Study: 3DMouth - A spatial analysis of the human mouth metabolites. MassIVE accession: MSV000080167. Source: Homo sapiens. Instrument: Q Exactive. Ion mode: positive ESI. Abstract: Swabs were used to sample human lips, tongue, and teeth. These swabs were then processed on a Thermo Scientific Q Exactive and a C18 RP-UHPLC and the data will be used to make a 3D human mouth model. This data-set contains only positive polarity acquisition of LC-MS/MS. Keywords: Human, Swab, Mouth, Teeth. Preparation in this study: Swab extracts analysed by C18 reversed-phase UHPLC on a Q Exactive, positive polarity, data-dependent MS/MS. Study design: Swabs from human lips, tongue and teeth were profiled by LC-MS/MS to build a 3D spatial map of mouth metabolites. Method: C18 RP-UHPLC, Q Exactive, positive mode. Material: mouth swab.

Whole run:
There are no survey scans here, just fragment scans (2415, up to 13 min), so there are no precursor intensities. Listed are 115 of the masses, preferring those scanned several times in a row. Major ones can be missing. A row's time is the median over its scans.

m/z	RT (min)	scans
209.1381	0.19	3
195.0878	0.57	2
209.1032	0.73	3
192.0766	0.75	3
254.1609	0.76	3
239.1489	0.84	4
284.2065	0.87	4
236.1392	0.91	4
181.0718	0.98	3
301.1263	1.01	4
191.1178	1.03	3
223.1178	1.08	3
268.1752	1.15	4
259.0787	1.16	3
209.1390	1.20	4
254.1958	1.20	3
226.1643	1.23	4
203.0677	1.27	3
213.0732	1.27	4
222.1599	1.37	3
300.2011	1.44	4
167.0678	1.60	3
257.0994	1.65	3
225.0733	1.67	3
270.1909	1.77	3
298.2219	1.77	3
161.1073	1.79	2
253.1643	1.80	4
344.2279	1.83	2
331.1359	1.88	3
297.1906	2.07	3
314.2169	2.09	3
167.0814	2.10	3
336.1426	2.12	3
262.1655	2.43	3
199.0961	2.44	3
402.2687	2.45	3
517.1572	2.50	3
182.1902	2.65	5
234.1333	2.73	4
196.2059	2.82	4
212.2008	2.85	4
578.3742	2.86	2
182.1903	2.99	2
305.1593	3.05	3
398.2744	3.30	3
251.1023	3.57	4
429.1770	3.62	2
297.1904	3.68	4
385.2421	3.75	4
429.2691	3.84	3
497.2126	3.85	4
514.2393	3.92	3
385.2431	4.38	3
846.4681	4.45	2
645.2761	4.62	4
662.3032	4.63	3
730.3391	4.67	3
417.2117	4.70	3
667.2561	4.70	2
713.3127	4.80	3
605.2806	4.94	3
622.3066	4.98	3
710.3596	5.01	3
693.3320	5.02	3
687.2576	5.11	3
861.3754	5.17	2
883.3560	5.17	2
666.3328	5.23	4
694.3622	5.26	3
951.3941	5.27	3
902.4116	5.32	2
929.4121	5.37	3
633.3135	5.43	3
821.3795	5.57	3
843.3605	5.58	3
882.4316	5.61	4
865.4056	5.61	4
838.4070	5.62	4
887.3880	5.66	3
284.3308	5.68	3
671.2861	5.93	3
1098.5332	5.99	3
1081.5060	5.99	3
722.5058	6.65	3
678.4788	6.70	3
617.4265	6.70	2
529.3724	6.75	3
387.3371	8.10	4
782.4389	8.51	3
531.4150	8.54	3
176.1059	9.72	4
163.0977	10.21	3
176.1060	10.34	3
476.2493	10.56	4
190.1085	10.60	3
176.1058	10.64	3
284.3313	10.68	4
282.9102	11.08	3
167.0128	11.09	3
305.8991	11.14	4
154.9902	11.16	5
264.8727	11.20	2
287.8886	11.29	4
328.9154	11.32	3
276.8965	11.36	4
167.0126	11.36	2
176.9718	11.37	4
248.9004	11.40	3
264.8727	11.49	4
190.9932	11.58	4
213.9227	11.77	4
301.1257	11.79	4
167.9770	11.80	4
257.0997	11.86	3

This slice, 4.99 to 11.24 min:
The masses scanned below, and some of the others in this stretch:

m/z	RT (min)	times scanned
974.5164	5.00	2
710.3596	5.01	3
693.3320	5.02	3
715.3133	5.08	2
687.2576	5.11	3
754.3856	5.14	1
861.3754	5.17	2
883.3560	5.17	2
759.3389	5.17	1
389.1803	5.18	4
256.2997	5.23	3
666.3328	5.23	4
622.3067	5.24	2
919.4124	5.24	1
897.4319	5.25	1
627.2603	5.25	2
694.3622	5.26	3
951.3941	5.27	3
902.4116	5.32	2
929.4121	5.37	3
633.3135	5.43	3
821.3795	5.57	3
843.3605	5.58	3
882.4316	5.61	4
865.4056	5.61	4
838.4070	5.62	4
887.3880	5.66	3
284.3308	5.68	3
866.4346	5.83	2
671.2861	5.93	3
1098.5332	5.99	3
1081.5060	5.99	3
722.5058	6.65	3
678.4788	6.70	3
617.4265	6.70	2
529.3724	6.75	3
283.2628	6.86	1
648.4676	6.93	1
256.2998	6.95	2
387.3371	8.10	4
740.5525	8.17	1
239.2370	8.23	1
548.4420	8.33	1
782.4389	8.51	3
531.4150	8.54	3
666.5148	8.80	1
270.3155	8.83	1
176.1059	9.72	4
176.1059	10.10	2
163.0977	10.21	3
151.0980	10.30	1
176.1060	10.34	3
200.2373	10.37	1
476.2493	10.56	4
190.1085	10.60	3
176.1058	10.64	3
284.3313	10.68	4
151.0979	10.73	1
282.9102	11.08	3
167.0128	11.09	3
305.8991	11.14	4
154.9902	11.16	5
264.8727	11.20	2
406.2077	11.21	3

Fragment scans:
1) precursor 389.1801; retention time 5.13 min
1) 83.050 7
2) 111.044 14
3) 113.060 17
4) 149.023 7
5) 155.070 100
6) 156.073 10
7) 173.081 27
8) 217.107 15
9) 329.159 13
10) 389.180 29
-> Tentatively 1,4,7,14,17-pentaoxacyclotricosane-8,13,18,23-tetrone, O=C1CCCCC(=O)OCCOC(=O)CCCCC(=O)OCCOCCO1 (C18H28O9, [M+H]+).
Fragment ions: m/z 389.180 C18H29O9+ precursor; m/z 329.159 C16H25O7+ (C2H4O2 lost); m/z 217.107 C10H17O5+; m/z 173.081 C8H13O4+; m/z 149.023 C8H5O3+; m/z 113.060 C6H9O2+; m/z 111.044 C6H7O2+; m/z 83.050 C5H7O+
Structure candidates for C18H28O9 [M+H]+, most likely first: 1,4,7,14,17-pentaoxacyclotricosane-8,13,18,23-tetrone, O=C1CCCCC(=O)OCCOC(=O)CCCCC(=O)OCCOCCO1, p=0.65; not listed, p=0.35

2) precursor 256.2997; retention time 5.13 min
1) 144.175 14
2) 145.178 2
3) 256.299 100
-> Composition C17H38N+; not identified further.
Fragment ions: m/z 256.299 C17H38N+ precursor; m/z 144.175 C9H22N+

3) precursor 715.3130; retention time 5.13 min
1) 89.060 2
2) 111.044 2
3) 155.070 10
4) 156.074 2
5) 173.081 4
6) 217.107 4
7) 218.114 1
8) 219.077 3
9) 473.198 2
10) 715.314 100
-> Ion C32H52NaO16+, likely [M+Na]+ of C32H52O16; structure open. This ion alone may not settle the call.
Fragment ions: m/z 715.314 C32H52NaO16+ precursor; m/z 111.044 C6H7O2+; m/z 89.060 C4H9O2+

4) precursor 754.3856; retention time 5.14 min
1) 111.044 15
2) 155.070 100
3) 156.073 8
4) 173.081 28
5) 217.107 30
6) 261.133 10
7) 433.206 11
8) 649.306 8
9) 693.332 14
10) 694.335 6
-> Ion C34H60NO17+, likely [M+NH4]+ of C34H56O17; structure open.
Fragment ions: m/z 693.332 C32H53O16+ (C2H7NO lost); m/z 649.306 C30H49O15+; m/z 433.206 C20H33O10+; m/z 261.133 C12H21O6+; m/z 217.107 C10H17O5+; m/z 173.081 C8H13O4+; m/z 111.044 C6H7O2+

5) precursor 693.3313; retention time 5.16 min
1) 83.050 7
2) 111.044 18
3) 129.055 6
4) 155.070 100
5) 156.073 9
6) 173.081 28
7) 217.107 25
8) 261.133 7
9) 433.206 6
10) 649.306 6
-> Comes out with scan 3, and together they fit one molecule, C32H52O16, as [M+Na]+ there and [M+H]+ here. That would make the ion C32H53O16+.
Fragment ions: m/z 649.306 C30H49O15+ (C2H4O lost); m/z 433.206 C20H33O10+; m/z 261.133 C12H21O6+; m/z 217.107 C10H17O5+; m/z 173.081 C8H13O4+; m/z 129.055 C6H9O3+; m/z 111.044 C6H7O2+; m/z 83.050 C5H7O+

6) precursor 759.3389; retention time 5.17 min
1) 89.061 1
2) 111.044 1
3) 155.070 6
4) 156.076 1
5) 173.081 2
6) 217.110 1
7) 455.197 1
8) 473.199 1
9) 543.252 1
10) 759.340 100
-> Comes out with scan 4, and the two masses fit one molecule, C34H56O17, as [M+NH4]+ there and [M+Na]+ here. So this ion is probably C34H56NaO17+.
Fragment ions: m/z 759.340 C34H56NaO17+ precursor; m/z 455.197 C22H31O10+; m/z 173.081 C8H13O4+; m/z 111.044 C6H7O2+; m/z 89.061 C4H9O2+

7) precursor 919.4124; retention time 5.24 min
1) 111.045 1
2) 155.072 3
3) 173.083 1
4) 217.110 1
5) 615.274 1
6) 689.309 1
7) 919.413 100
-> Ion C41H68NaO21+, likely [M+Na]+ of C41H68O21; structure open. This ion alone may not settle the call.
Fragment ions: m/z 919.413 C41H68NaO21+ precursor; m/z 615.274 C22H47O19+; m/z 111.045 C6H7O2+

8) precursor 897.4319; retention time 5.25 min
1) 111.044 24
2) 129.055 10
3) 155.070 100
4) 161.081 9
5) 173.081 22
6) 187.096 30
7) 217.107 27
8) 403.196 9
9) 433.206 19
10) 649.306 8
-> Comes out with scan 7, and the two masses fit one molecule, C41H68O21, as [M+Na]+ there and [M+H]+ here. That would make the ion C41H69O21+.
Fragment ions: m/z 649.306 C30H49O15+; m/z 217.107 C10H17O5+; m/z 187.096 C9H15O4+; m/z 173.081 C8H13O4+; m/z 161.081 C7H13O4+; m/z 129.055 C6H9O3+; m/z 111.044 C6H7O2+

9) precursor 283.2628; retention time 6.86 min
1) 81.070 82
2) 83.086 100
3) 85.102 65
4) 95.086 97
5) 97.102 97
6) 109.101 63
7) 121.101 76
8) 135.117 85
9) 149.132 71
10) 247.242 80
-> Composition C18H35O2+; not identified further.
Fragment ions: m/z 247.242 C18H31+ (2 H2O lost); m/z 149.132 C11H17+; m/z 135.117 C10H15+; m/z 121.101 C9H13+; m/z 109.101 C8H13+; m/z 97.102 C7H13+; m/z 95.086 C7H11+; m/z 85.102 C6H13+; m/z 83.086 C6H11+; m/z 81.070 C6H9+

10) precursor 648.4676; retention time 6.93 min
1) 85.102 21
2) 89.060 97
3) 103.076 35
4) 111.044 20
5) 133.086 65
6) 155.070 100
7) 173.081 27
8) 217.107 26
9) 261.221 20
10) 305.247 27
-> Ion C34H66NO10+, likely [M+NH4]+ of C34H62O10; structure open.
Fragment ions: m/z 305.247 C20H33O2+; m/z 261.221 C18H29O+; m/z 217.107 C10H17O5+; m/z 173.081 C8H13O4+; m/z 111.044 C6H7O2+; m/z 103.076 C5H11O2+; m/z 85.102 C6H13+

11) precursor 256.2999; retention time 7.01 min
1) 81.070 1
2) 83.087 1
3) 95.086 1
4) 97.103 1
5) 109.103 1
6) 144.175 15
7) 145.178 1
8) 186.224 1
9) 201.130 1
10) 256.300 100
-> Composition C17H38N+; not identified further.
Fragment ions: m/z 256.300 C17H38N+ precursor; m/z 144.175 C9H22N+; m/z 83.087 C6H11+

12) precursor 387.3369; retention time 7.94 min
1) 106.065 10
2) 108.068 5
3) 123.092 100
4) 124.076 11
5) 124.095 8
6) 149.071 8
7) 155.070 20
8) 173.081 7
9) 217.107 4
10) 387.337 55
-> Ion C25H43N2O+, likely [M+H]+ of C25H42N2O; structure open.
Fragment ions: m/z 387.337 C25H43N2O+ precursor; m/z 149.071 C8H9N2O+; m/z 124.076 C7H10NO+; m/z 123.092 C7H11N2+; m/z 106.065 C7H8N+

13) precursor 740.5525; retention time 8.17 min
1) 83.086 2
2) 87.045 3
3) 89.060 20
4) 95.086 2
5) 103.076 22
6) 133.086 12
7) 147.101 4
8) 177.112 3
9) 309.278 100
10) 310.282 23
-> Ion C38H78NO12+, likely [M+NH4]+ of C38H74O12; structure open. Likely class: Fatty Acyls.
Fragment ions: m/z 309.278 C20H37O2+; m/z 147.101 C7H15O3+; m/z 103.076 C5H11O2+; m/z 89.060 C4H9O2+
Structure candidates for C38H74O12 [M+NH4]+, most likely first: CCCCCCCCC=CCCCCCCCC(=O)OCCOCCOCCOCCOCCOCCOCCOCCOCCOCCO (in silico), p=0.22; not listed, p=0.78

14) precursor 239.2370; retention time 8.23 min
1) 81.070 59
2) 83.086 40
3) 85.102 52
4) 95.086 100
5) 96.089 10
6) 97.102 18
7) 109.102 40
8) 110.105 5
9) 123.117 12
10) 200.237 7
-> Composition C16H31O+; not identified further.
Fragment ions: m/z 123.117 C9H15+; m/z 109.102 C8H13+; m/z 97.102 C7H13+; m/z 95.086 C7H11+; m/z 85.102 C6H13+; m/z 83.086 C6H11+; m/z 81.070 C6H9+

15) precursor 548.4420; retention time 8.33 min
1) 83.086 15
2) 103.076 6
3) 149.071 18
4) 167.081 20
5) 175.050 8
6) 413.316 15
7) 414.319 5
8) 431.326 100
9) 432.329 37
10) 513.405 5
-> Ion C32H58N3O4+, likely [M+NH4]+ of C32H54N2O4; structure open.
Fragment ions: m/z 513.405 C32H53N2O3+ (H2O + NH3 lost); m/z 431.326 C26H43N2O3+; m/z 175.050 C9H7N2O2+; m/z 167.081 C8H11N2O2+; m/z 149.071 C8H9N2O+; m/z 103.076 C5H11O2+; m/z 83.086 C6H11+

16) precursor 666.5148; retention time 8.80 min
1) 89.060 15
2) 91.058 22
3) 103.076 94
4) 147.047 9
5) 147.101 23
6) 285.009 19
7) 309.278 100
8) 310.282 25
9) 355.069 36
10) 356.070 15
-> Ion C35H72NO10+, likely [M+NH4]+ of C35H68O10; structure open. Likely class: Fatty Acyls.
Fragment ions: m/z 309.278 C20H37O2+; m/z 147.101 C7H15O3+; m/z 103.076 C5H11O2+
Structure candidates for C35H68O10 [M+NH4]+, most likely first: CCCCCCCCC=CCCCCCCCC(=O)OCCOCCOCCOCCOCCOCCOCCOCCOC (in silico), p=0.14; not listed, p=0.86

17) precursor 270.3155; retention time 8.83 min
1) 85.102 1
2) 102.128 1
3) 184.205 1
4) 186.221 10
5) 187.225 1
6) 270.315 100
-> Composition C18H40N+; not identified further.
Fragment ions: m/z 270.315 C18H40N+ precursor; m/z 186.221 C12H28N+ (C6H12 lost); m/z 184.205 C12H26N+ (C6H14 lost); m/z 102.128 C6H16N+; m/z 85.102 C6H13+

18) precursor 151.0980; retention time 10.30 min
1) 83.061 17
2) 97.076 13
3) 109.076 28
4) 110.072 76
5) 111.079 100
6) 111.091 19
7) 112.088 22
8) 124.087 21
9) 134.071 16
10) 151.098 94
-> Composition C7H11N4+; not identified further.
Fragment ions: m/z 151.098 C7H11N4+ precursor; m/z 134.071 C7H8N3+ (NH3 lost); m/z 124.087 C6H10N3+ (HCN lost); m/z 112.088 C5H10N3+ (C2HN lost); m/z 111.091 C6H11N2+ (CN2 lost); m/z 110.072 C5H8N3+ (C2H3N lost); m/z 109.076 C6H9N2+ (CH2N2 lost); m/z 97.076 C5H9N2+ (C2H2N2 lost); m/z 83.061 C4H7N2+ (C3H4N2 lost)

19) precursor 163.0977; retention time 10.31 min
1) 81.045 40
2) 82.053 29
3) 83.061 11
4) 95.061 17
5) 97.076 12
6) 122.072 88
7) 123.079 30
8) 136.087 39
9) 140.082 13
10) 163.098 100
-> Composition C8H11N4+; not identified further.
Fragment ions: m/z 163.098 C8H11N4+ precursor; m/z 136.087 C7H10N3+ (HCN lost); m/z 122.072 C6H8N3+ (C2H3N lost); m/z 97.076 C5H9N2+ (C3H2N2 lost); m/z 95.061 C5H7N2+ (C3H4N2 lost); m/z 83.061 C4H7N2+ (C4H4N2 lost); m/z 81.045 C4H5N2+ (C4H6N2 lost)

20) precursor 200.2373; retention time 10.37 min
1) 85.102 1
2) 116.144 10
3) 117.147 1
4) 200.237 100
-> Composition C13H30N+; not identified further. Likely class: Organonitrogen compounds.
Fragment ions: m/z 200.237 C13H30N+ precursor; m/z 116.144 C7H18N+ (C6H12 lost); m/z 85.102 C6H13+

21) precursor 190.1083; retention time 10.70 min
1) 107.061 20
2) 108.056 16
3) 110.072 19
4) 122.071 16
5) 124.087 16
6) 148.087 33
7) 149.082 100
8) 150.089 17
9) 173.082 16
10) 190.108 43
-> Composition C9H12N5+; not identified further.
Fragment ions: m/z 190.108 C9H12N5+ precursor; m/z 173.082 C9H9N4+ (NH3 lost); m/z 149.082 C7H9N4+ (C2H3N lost); m/z 148.087 C8H10N3+ (CH2N2 lost); m/z 124.087 C6H10N3+ (C3H2N2 lost); m/z 122.071 C6H8N3+ (C3H4N2 lost); m/z 110.072 C5H8N3+ (C4H4N2 lost); m/z 108.056 C5H6N3+ (C4H6N2 lost); m/z 107.061 C6H7N2+ (C3H5N3 lost)

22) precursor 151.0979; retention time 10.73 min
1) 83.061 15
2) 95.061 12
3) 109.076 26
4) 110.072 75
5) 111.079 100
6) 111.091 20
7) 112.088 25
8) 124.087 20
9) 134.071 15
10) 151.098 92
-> Composition C7H11N4+; not identified further.
Fragment ions: m/z 151.098 C7H11N4+ precursor; m/z 134.071 C7H8N3+ (NH3 lost); m/z 124.087 C6H10N3+ (HCN lost); m/z 112.088 C5H10N3+ (C2HN lost); m/z 111.091 C6H11N2+ (CN2 lost); m/z 110.072 C5H8N3+ (C2H3N lost); m/z 109.076 C6H9N2+ (CH2N2 lost); m/z 95.061 C5H7N2+ (C2H4N2 lost); m/z 83.061 C4H7N2+ (C3H4N2 lost)

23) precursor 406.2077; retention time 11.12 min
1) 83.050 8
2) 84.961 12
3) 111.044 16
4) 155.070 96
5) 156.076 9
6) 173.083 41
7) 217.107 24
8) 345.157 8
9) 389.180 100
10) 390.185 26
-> Composition C18H32NO9+; not identified further. Likely class: Carboxylic acids and derivatives.
Fragment ions: m/z 389.180 C18H29O9+ (NH3 lost); m/z 345.157 C16H25O8+ (C2H7NO lost); m/z 217.107 C10H17O5+; m/z 111.044 C6H7O2+; m/z 83.050 C5H7O+

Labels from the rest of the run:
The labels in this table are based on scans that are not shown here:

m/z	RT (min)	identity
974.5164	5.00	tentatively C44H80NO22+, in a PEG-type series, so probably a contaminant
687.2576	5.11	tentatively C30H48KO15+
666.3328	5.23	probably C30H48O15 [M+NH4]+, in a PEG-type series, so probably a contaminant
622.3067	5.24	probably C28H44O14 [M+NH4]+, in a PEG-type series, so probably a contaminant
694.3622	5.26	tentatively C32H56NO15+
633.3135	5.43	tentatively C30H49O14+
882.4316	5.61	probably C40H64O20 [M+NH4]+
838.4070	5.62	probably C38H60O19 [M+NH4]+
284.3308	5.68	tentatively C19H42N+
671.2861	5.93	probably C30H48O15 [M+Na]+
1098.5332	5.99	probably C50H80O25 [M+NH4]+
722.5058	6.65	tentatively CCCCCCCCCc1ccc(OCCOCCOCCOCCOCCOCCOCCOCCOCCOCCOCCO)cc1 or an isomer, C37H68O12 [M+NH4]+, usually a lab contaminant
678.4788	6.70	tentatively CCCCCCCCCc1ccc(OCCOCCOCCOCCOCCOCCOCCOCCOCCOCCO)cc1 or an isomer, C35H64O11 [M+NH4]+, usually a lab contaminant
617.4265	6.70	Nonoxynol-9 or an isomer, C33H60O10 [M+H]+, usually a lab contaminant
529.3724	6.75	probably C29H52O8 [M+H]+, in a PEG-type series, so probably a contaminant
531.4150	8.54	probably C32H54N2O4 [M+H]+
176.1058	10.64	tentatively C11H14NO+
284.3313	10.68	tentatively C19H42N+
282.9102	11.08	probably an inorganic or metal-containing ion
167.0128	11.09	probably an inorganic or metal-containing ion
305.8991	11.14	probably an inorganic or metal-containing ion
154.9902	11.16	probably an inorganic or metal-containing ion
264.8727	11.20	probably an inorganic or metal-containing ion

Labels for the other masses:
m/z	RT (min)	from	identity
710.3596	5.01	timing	probably [M+NH4]+ of the molecule that gives 693.3320 (C32H52O16)
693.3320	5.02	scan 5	probably C32H52O16 [M+H]+
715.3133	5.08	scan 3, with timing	probably [M+Na]+ of the molecule that gives 693.3320 (C32H52O16)
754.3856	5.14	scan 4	probably C34H56O17 [M+NH4]+, in a PEG-type series, so probably a contaminant
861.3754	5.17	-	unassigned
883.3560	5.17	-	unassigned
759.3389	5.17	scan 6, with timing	probably [M+Na]+ of the molecule that gives 754.3856 (C34H56O17), in a PEG-type series, so probably a contaminant
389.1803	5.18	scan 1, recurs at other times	tentatively 1,4,7,14,17-pentaoxacyclotricosane-8,13,18,23-tetrone, C18H28O9 [M+H]+, usually a lab contaminant (perhaps background, or a peak's tail)
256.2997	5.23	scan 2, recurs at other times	C17H38N+ (perhaps background, or a peak's tail)
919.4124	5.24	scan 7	probably C41H68O21 [M+Na]+
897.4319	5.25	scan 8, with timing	probably [M+H]+ of the molecule that gives 919.4124 (C41H68O21)
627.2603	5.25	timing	probably [M+Na]+ of the molecule that gives 622.3067 (C28H44O14), in a PEG-type series, so probably a contaminant
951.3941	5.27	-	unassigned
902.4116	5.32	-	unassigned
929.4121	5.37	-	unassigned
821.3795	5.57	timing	probably [M+H]+ of the molecule that gives 838.4070 (C38H60O19)
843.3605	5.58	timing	probably [M+Na]+ of the molecule that gives 838.4070 (C38H60O19)
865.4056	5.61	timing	probably [M+H]+ of the molecule that gives 882.4316 (C40H64O20)
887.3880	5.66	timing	probably [M+Na]+ of the molecule that gives 882.4316 (C40H64O20)
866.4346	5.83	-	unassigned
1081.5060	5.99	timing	probably [M+H]+ of the molecule that gives 1098.5332 (C50H80O25)
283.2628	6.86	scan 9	C18H35O2+
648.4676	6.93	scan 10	probably C34H62O10 [M+NH4]+
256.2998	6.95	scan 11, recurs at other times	C17H38N+ (perhaps background, or a peak's tail)
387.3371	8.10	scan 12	probably C25H42N2O [M+H]+
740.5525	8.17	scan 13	probably C38H74O12 [M+NH4]+
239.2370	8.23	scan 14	C16H31O+
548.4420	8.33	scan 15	probably C32H54N2O4 [M+NH4]+
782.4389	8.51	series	probably a PEG-type polymer or detergent, one of a series with steps of C2H4O
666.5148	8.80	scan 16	probably C35H68O10 [M+NH4]+
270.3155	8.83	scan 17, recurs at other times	C18H40N+ (perhaps background, or a peak's tail)
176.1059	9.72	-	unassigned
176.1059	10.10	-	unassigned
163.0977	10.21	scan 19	C8H11N4+
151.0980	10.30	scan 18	C7H11N4+
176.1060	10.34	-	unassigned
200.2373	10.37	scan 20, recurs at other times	C13H30N+ (perhaps background, or a peak's tail)
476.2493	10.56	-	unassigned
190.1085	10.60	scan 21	C9H12N5+
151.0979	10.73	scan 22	C7H11N4+
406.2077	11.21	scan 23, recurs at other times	C18H32NO9+ (perhaps background, or a peak's tail)

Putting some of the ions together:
- At 5.02 min, 3 masses probably come from one molecule, C32H52O16: 693.3320 [M+H]+, 715.3133 [M+Na]+ and 710.3596 [M+NH4]+.
- At 5.14 min, 2 masses probably come from one molecule, C34H56O17, in a PEG-type series, so probably a contaminant: 754.3856 [M+NH4]+ and 759.3389 [M+Na]+.
- At 5.24 min, 2 masses probably come from one molecule, C28H44O14, in a PEG-type series, so probably a contaminant: 622.3067 [M+NH4]+ and 627.2603 [M+Na]+.
- At 5.24 min, 2 masses probably come from one molecule, C41H68O21: 919.4124 [M+Na]+ and 897.4319 [M+H]+.
- At 5.61 min, 3 masses probably come from one molecule, C40H64O20: 882.4316 [M+NH4]+, 865.4056 [M+H]+ and 887.3880 [M+Na]+.
- At 5.62 min, 3 masses probably come from one molecule, C38H60O19: 838.4070 [M+NH4]+, 821.3795 [M+H]+ and 843.3605 [M+Na]+.
- At 5.99 min, 2 masses probably come from one molecule, C50H80O25: 1098.5332 [M+NH4]+ and 1081.5060 [M+H]+.